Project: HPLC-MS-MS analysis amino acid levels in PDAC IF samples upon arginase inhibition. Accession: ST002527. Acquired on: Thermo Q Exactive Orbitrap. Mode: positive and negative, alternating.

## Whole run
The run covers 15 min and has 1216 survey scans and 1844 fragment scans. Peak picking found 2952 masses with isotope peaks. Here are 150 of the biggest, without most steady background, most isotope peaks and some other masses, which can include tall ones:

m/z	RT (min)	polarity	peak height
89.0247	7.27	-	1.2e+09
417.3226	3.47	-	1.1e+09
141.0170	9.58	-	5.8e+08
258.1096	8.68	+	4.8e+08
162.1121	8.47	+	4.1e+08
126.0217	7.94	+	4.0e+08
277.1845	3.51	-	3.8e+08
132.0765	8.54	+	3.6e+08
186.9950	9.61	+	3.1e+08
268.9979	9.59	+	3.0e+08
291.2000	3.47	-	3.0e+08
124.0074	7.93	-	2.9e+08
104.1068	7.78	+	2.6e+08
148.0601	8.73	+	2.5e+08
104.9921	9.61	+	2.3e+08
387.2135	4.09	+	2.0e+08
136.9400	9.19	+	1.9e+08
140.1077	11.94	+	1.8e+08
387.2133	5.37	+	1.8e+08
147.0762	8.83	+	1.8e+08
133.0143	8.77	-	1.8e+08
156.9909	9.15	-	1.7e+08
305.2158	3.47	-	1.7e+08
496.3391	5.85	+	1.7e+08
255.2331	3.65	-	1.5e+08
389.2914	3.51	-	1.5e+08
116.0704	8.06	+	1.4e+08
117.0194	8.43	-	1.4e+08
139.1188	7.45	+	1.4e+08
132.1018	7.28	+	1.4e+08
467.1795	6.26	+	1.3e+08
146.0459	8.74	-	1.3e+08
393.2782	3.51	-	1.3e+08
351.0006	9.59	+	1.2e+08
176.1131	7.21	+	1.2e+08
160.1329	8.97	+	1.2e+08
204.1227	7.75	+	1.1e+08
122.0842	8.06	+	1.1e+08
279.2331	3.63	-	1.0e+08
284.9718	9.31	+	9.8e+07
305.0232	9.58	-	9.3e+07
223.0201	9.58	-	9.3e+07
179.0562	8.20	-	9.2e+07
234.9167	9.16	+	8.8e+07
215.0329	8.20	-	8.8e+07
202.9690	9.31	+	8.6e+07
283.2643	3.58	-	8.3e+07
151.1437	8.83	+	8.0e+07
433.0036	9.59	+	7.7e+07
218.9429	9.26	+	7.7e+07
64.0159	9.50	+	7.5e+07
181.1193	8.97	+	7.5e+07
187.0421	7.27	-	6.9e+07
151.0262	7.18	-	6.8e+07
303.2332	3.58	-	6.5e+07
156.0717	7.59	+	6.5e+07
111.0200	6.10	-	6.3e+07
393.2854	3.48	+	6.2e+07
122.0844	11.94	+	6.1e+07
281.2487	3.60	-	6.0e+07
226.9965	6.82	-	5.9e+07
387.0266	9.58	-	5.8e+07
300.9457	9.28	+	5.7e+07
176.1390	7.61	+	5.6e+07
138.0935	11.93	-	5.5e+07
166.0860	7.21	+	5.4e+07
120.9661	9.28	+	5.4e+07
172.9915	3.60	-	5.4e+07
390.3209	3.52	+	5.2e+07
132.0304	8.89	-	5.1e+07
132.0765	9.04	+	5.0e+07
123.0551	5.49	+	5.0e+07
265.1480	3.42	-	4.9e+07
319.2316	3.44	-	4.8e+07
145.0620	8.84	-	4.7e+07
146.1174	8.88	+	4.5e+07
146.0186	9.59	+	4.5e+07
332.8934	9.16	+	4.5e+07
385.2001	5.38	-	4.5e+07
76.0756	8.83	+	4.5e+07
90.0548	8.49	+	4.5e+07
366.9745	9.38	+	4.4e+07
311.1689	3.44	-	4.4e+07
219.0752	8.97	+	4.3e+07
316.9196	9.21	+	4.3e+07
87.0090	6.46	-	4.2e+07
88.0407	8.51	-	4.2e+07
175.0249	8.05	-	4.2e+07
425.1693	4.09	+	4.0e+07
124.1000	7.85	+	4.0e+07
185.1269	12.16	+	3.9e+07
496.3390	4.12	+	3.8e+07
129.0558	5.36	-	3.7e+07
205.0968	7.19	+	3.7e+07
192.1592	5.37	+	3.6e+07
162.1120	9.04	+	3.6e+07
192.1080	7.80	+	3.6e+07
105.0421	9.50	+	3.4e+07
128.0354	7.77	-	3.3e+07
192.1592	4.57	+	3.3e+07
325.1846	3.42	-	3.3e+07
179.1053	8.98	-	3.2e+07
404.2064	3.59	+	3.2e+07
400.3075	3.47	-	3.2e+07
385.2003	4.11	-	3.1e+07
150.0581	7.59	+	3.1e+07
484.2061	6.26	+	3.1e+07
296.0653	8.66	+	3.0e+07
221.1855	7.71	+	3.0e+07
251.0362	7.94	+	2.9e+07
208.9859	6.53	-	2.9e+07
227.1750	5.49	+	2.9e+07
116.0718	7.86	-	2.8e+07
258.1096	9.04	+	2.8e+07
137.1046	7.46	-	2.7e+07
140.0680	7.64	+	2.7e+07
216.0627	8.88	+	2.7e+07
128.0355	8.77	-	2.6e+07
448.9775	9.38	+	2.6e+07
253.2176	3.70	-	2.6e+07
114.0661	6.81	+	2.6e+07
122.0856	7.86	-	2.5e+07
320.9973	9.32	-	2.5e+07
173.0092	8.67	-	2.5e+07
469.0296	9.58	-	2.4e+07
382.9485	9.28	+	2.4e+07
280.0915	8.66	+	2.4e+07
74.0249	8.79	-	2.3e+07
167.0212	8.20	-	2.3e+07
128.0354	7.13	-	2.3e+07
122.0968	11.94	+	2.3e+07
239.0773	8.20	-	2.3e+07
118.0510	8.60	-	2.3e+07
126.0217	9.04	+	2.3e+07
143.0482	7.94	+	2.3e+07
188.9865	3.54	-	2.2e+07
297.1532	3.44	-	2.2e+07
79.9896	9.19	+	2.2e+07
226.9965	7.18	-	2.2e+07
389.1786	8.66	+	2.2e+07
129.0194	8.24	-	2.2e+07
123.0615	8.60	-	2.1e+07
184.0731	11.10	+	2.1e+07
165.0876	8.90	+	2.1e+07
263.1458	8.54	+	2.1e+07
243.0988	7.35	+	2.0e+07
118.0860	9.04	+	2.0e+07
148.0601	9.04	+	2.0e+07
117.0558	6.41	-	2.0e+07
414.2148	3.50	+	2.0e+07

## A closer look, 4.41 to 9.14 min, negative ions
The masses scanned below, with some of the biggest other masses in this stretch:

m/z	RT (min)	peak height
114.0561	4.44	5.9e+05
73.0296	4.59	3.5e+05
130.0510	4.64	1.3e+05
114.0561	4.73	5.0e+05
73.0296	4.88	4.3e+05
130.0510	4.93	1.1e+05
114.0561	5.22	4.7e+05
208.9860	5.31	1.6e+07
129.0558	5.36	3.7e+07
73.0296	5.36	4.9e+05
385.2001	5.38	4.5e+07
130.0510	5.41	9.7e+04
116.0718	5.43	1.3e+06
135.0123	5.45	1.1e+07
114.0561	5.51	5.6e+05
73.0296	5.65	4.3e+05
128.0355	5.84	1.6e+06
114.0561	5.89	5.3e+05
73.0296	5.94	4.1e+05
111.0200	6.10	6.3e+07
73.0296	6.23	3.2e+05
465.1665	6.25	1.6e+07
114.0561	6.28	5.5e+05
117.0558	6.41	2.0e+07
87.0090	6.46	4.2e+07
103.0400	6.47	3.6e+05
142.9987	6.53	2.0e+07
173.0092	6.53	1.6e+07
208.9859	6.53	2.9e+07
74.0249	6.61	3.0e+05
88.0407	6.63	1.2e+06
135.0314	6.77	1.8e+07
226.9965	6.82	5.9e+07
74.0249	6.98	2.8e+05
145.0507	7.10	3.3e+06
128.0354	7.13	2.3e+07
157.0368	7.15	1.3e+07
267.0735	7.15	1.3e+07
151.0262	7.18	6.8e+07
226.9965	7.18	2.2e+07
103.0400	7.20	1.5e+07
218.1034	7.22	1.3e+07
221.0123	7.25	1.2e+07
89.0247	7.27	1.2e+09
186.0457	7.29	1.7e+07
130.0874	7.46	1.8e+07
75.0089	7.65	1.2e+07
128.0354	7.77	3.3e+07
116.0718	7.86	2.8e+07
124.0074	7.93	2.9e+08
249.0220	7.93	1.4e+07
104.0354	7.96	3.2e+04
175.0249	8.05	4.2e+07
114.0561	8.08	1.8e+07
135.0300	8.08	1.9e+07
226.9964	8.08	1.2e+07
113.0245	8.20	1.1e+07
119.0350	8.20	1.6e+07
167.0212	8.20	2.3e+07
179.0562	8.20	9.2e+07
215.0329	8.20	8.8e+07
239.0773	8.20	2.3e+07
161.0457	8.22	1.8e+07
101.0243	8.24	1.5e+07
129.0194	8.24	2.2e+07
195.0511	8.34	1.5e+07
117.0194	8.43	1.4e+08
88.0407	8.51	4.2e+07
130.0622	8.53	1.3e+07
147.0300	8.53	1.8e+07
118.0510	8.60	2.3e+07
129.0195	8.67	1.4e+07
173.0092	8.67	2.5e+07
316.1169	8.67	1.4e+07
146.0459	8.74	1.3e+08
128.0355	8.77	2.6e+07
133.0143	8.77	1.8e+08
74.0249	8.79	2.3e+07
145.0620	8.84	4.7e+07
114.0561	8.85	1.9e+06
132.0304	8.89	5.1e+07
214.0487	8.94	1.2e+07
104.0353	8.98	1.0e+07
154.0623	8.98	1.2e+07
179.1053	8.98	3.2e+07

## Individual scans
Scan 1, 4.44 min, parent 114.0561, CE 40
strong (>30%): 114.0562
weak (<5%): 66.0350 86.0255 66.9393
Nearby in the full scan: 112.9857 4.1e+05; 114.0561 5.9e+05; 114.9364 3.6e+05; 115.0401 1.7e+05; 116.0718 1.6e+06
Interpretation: Ion formula probably C5H8NO2-. Estimated probability 0.71.
Fragment ions:
114.0562 = C5H8NO2- precursor
86.0255 = C3H4NO2- (C2H4 lost)
66.0350 = C4H4N- (CH4O2 lost)

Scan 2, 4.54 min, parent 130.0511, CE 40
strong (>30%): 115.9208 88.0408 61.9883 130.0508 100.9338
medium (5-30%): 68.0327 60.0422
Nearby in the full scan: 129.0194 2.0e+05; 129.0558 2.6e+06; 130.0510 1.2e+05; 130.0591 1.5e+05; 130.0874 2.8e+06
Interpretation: Ion formula probably C5H8NO3-. The spectrum may be mixed.

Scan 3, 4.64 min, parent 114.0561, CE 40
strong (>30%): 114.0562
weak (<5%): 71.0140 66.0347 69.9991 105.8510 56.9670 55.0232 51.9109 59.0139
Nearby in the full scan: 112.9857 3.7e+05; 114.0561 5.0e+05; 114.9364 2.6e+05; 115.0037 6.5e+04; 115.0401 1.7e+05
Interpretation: Ion formula probably C5H8NO2-. Estimated probability 0.51.
Fragment ions:
114.0562 = C5H8NO2- precursor
71.0140 = C3H3O2- (C2H5N lost)
66.0347 = C4H4N- (CH4O2 lost)
59.0139 = C2H3O2- (C3H5N lost)

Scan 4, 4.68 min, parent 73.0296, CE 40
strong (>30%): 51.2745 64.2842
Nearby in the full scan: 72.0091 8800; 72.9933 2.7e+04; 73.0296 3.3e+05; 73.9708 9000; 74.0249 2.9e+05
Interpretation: Ion formula probably C3H5O2-. May be an in-source fragment. Much of the strong signal is not assigned to this ion.

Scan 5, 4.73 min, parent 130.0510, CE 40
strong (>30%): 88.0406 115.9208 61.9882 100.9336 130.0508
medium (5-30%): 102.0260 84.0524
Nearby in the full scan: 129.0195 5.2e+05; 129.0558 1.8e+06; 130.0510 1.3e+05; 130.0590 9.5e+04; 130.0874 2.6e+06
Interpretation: Ion formula probably C5H8NO3-. Estimated probability 0.86. Class: Carboxylic acids and derivatives. The spectrum may be mixed.
Fragment ions:
130.0508 = C5H8NO3- precursor
88.0406 = C3H6NO2- (C2H2O lost)

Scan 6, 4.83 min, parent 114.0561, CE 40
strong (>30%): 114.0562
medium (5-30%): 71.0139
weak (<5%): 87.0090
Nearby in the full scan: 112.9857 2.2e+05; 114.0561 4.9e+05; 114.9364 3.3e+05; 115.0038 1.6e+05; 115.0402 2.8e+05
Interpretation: Ion formula probably C5H8NO2-. Estimated probability 0.85.
Fragment ions:
114.0562 = C5H8NO2- precursor
71.0139 = C3H3O2- (C2H5N lost)

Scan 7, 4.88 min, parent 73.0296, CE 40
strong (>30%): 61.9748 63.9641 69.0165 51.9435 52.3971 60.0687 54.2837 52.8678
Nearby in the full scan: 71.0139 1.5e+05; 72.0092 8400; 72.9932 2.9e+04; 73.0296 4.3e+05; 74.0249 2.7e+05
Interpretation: Ion formula probably C3H5O2-. May be an in-source fragment. Much of the strong signal is not assigned to this ion.

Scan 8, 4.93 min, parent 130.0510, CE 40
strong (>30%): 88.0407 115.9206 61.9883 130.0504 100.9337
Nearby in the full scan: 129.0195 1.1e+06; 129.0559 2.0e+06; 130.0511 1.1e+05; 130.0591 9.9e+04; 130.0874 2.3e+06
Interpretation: Ion formula probably C5H8NO3-. Estimated probability 0.86. Class: Carboxylic acids and derivatives. The spectrum may be mixed.
Fragment ions:
130.0504 = C5H8NO3- precursor
88.0407 = C3H6NO2- (C2H2O lost)

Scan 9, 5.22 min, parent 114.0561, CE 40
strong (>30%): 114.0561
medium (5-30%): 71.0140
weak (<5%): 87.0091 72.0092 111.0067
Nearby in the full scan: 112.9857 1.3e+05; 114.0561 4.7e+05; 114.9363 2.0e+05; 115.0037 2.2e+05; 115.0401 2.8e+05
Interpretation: Ion formula probably C5H8NO2-. Estimated probability 0.88.
Fragment ions:
114.0561 = C5H8NO2- precursor
72.0092 = C2H2NO2- (C3H6 lost)
71.0140 = C3H3O2- (C2H5N lost)

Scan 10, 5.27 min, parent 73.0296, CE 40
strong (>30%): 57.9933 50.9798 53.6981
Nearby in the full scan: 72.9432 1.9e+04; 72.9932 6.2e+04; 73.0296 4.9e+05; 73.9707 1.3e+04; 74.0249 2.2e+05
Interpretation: Ion formula probably C3H5O2-. May be an in-source fragment. Much of the strong signal is not assigned to this ion.

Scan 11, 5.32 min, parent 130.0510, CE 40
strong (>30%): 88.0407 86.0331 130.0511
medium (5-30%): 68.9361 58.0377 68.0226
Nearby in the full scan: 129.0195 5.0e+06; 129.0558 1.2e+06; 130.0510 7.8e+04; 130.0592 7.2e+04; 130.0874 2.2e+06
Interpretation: Ion formula probably C5H8NO3-. The spectrum may be mixed.

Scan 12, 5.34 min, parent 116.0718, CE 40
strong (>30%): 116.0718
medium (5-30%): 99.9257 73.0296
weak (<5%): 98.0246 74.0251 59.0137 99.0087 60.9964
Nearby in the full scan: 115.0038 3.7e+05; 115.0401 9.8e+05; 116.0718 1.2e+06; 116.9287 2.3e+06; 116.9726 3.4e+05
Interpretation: The ion is C5H10NO2-.

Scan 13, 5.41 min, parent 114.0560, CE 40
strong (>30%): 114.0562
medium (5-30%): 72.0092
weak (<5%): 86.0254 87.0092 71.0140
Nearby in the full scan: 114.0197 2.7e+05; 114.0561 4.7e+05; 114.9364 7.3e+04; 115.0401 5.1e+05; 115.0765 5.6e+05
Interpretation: Ion C5H8NO2-, likely [M-H]- of C5H9NO2; structure open. Estimated probability 0.87.
Possible structures for C5H9NO2 [M-H]- (probability):
4-methylazetidine-2-carboxylic acid, CC1CC(C(=O)O)N1 0.19
Allylglycine, C=CCC(N)C(=O)O 0.04
not listed 0.77
Fragment ions:
114.0562 = C5H8NO2- precursor
86.0254 = C3H4NO2- (C2H4 lost)
72.0092 = C2H2NO2- (C3H6 lost)
71.0140 = C3H3O2- (C2H5N lost)

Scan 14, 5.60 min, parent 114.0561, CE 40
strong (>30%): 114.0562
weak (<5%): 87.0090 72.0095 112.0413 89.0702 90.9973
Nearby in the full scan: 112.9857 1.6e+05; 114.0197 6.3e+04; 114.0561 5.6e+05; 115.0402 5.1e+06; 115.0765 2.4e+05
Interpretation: Ion formula probably C5H8NO2-. This scan alone may not settle the call.

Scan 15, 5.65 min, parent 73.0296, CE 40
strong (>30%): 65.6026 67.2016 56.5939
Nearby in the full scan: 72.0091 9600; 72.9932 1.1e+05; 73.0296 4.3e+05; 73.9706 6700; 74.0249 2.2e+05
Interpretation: Ion formula probably C3H5O2-. May be an in-source fragment. Much of the strong signal is not assigned to this ion.

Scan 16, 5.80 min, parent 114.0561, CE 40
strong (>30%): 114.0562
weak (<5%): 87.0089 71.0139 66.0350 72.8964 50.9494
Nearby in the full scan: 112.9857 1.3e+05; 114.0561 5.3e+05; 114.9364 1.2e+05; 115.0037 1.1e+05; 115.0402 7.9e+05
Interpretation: Ion formula probably C5H8NO2-. This scan alone may not settle the call.

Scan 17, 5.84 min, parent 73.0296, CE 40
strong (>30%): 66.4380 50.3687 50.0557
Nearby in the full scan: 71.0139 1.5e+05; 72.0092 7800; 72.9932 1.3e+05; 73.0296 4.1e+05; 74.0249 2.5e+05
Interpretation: The ion is C3H5O2-. May be an in-source fragment. Much of the strong signal is not assigned to this ion.

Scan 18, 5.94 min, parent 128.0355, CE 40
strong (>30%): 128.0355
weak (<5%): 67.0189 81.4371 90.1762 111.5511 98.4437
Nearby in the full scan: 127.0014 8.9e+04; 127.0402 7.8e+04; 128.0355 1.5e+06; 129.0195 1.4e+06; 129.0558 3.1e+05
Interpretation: The ion is C5H6NO3-. This scan alone may not settle the call.

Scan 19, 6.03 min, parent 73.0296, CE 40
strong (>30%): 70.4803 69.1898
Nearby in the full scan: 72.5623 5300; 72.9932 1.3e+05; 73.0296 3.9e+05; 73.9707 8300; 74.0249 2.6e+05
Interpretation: Ion formula probably C3H5O2-. May be an in-source fragment. Much of the strong signal is not assigned to this ion.

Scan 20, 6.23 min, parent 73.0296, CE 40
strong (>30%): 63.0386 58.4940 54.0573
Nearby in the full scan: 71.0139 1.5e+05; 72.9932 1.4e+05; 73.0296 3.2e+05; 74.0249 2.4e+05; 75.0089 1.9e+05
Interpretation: Ion formula probably C3H5O2-. May be an in-source fragment. Much of the strong signal is not assigned to this ion.

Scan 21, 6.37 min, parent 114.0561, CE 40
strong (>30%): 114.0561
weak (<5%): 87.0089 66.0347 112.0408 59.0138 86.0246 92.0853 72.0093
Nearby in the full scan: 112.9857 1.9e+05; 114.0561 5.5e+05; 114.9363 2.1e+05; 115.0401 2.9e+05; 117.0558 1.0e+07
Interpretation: The ion is C5H8NO2-.

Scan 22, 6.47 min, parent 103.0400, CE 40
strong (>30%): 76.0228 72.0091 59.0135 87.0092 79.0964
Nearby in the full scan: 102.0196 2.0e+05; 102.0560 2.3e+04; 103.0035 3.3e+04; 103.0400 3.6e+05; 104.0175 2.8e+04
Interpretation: Ion formula probably C4H7O3-. Much of the strong signal is not assigned to this ion.

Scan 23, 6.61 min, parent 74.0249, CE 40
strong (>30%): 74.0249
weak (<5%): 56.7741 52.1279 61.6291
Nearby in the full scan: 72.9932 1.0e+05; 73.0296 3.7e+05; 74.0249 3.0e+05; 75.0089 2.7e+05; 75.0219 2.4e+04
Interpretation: The ion is C2H4NO2-. May be an in-source fragment.

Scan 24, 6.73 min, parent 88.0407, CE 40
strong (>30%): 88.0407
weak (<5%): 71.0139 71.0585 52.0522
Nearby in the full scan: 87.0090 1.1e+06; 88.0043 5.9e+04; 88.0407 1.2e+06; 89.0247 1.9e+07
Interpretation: Ion C3H6NO2-, likely [M-H]- of C3H7NO2; structure open. Estimated probability 0.71.
Possible structures for C3H7NO2 [M-H]- (probability):
Alanine, CC(N)C(=O)O 0.36
not listed 0.64
Fragment ions:
88.0407 = C3H6NO2- precursor
71.0139 = C3H3O2- (NH3 lost)

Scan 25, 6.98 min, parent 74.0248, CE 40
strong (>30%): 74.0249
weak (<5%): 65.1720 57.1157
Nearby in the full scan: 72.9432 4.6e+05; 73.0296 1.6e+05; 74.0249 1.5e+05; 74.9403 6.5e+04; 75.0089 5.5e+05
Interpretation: Ion formula probably C2H4NO2-. May be an in-source fragment.

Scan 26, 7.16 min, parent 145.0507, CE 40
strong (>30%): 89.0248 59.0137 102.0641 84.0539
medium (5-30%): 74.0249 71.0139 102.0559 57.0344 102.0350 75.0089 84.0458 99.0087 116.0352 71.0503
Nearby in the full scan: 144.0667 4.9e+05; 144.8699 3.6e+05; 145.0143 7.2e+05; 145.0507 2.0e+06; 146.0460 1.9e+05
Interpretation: The ion is C6H9O4-. Estimated probability 0.90.
Fragment ions:
99.0087 = C4H3O3- (C2H6O lost)
89.0248 = C3H5O3- (C3H4O lost)
75.0089 = C2H3O3- (C4H6O lost)
71.0503 = C4H7O- (C2H2O3 lost)
71.0139 = C3H3O2- (C3H6O2 lost)
59.0137 = C2H3O2- (C4H6O2 lost)
57.0344 = C3H5O- (C3H4O3 lost)

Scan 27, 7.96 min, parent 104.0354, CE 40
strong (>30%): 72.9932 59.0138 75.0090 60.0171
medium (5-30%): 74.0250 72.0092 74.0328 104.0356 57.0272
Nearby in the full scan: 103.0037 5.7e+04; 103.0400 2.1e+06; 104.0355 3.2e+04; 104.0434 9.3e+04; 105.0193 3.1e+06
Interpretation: Ion C3H6NO3-, likely [M-H]- of C3H7NO3; structure open. Estimated probability 0.98.
Fragment ions:
104.0356 = C3H6NO3- precursor
75.0090 = C2H3O3- (CH3N lost)
74.0250 = C2H4NO2- (CH2O lost)
72.9932 = C2HO3- (CH5N lost)
72.0092 = C2H2NO2- (CH4O lost)
59.0138 = C2H3O2- (CH3NO lost)

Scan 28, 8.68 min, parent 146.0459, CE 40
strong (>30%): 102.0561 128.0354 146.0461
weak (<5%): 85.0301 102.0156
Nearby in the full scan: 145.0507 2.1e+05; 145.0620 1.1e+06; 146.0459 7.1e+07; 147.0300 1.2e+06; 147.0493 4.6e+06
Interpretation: Best structure, with high confidence: glutamic acid, NC(CCC(=O)O)C(=O)O (C5H9NO4, [M-H]-). Estimated probability 0.96. Class: Carboxylic acids and derivatives.
Possible structures for C5H9NO4 [M-H]- (probability):
glutamic acid, NC(CCC(=O)O)C(=O)O 0.96
not listed 0.04
Fragment ions:
146.0461 = C5H8NO4- precursor
128.0354 = C5H6NO3- (H2O lost)
102.0561 = C4H8NO2- (CO2 lost)

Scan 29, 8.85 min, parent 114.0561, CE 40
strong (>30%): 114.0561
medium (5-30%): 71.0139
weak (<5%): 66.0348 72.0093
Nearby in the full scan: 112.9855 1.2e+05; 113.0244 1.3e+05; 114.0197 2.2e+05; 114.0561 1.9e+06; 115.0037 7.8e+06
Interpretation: Ion C5H8NO2-, likely [M-H]- of C5H9NO2; structure open. Estimated probability 0.98. Class: Carboxylic acids and derivatives.
Possible structures for C5H9NO2 [M-H]- (probability):
4-methylazetidine-2-carboxylic acid, CC1CC(C(=O)O)N1 0.05
Allylglycine, C=CCC(N)C(=O)O 0.05
Proline, O=C(O)C1CCCN1 0.05
not listed 0.85
Fragment ions:
114.0561 = C5H8NO2- precursor
72.0093 = C2H2NO2- (C3H6 lost)
71.0139 = C3H3O2- (C2H5N lost)
66.0348 = C4H4N- (CH4O2 lost)

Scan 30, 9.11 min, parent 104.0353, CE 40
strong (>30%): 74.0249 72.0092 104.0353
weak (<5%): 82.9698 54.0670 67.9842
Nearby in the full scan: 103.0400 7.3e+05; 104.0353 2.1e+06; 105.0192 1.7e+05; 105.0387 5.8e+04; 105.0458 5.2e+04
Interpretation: Ion C3H6NO3-, likely [M-H]- of C3H7NO3; structure open. Estimated probability 0.97.
Possible structures for C3H7NO3 [M-H]- (probability):
SERINE, NC(CO)C(=O)O 0.11
2,3-dihydroxypropanamide, NC(=O)C(O)CO 0.04
not listed 0.85
Fragment ions:
104.0353 = C3H6NO3- precursor
74.0249 = C2H4NO2- (CH2O lost)
72.0092 = C2H2NO2- (CH4O lost)

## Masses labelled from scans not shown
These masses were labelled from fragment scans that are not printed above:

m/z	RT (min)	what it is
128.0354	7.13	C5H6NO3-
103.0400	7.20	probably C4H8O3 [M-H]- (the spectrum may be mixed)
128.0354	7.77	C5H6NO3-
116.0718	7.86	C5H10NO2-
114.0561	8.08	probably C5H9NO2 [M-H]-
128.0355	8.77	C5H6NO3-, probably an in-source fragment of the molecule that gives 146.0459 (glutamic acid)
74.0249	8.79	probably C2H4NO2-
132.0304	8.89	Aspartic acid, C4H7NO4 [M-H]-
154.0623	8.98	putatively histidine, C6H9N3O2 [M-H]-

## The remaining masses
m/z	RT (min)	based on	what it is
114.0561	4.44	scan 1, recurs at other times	tentatively C5H8NO2- (perhaps background, or a peak's tail)
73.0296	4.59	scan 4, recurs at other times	tentatively C3H5O2- (the spectrum may be mixed) (perhaps background, or a peak's tail)
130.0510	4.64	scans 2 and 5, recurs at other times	tentatively C5H8NO3- (the spectrum may be mixed) (perhaps background, or a peak's tail)
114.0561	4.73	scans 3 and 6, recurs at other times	tentatively C5H8NO2- (perhaps background, or a peak's tail)
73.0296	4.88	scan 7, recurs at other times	tentatively C3H5O2- (the spectrum may be mixed) (perhaps background, or a peak's tail)
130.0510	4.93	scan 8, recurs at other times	tentatively C5H8NO3- (the spectrum may be mixed) (perhaps background, or a peak's tail)
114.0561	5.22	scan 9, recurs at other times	tentatively C5H8NO2- (perhaps background, or a peak's tail)
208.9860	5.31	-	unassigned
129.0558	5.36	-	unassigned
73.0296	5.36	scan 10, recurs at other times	tentatively C3H5O2- (the spectrum may be mixed) (perhaps background, or a peak's tail)
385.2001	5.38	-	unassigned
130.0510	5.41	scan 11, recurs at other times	tentatively C5H8NO3- (the spectrum may be mixed) (perhaps background, or a peak's tail)
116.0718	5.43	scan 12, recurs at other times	probably C5H10NO2- (perhaps background, or a peak's tail)
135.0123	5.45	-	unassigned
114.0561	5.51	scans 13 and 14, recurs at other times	probably C5H9NO2 [M-H]- (perhaps background, or a peak's tail)
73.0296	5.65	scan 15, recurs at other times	tentatively C3H5O2- (the spectrum may be mixed) (perhaps background, or a peak's tail)
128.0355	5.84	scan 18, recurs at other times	probably C5H6NO3- (perhaps background, or a peak's tail)
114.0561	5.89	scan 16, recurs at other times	tentatively C5H8NO2- (perhaps background, or a peak's tail)
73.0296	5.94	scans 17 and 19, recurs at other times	probably C3H5O2- (the spectrum may be mixed) (perhaps background, or a peak's tail)
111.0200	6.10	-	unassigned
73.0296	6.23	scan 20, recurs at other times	tentatively C3H5O2- (the spectrum may be mixed) (perhaps background, or a peak's tail)
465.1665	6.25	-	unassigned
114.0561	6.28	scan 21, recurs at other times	probably C5H8NO2- (perhaps background, or a peak's tail)
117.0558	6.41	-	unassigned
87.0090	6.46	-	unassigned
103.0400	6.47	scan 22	tentatively C4H7O3- (the spectrum may be mixed)
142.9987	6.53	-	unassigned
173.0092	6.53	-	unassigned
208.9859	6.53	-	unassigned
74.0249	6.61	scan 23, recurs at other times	probably C2H4NO2- (perhaps background, or a peak's tail)
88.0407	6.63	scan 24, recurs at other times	probably C3H7NO2 [M-H]- (perhaps background, or a peak's tail)
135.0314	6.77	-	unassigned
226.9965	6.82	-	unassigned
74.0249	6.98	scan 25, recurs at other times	tentatively C2H4NO2- (perhaps background, or a peak's tail)
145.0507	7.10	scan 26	C6H9O4-
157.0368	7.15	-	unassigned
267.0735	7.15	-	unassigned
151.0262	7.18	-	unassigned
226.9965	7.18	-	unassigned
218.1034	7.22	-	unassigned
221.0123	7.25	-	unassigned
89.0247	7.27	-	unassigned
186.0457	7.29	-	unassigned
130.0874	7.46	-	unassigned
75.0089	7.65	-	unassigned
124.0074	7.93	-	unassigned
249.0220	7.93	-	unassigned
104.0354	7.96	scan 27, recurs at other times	probably C3H7NO3 [M-H]- (perhaps background, or a peak's tail)
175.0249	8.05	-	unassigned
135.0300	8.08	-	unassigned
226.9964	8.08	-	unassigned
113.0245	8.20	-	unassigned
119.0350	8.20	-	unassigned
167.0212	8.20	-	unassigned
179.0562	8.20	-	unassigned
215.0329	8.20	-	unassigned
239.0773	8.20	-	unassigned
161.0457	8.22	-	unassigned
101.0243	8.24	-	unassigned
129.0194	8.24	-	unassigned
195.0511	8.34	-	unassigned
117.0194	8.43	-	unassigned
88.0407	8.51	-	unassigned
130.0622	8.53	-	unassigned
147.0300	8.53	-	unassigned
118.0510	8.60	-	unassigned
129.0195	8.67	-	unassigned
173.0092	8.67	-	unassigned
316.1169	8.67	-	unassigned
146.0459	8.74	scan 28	glutamic acid, C5H9NO4 [M-H]-
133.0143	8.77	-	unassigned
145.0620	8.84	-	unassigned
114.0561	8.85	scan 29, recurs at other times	probably C5H9NO2 [M-H]- (perhaps background, or a peak's tail)
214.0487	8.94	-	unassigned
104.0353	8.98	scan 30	probably C3H7NO3 [M-H]-
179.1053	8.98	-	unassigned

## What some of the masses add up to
- At 8.74 min, 2 masses probably come from one molecule, glutamic acid (C5H9NO4): 146.0459 [M-H]- and 128.0355 fragment.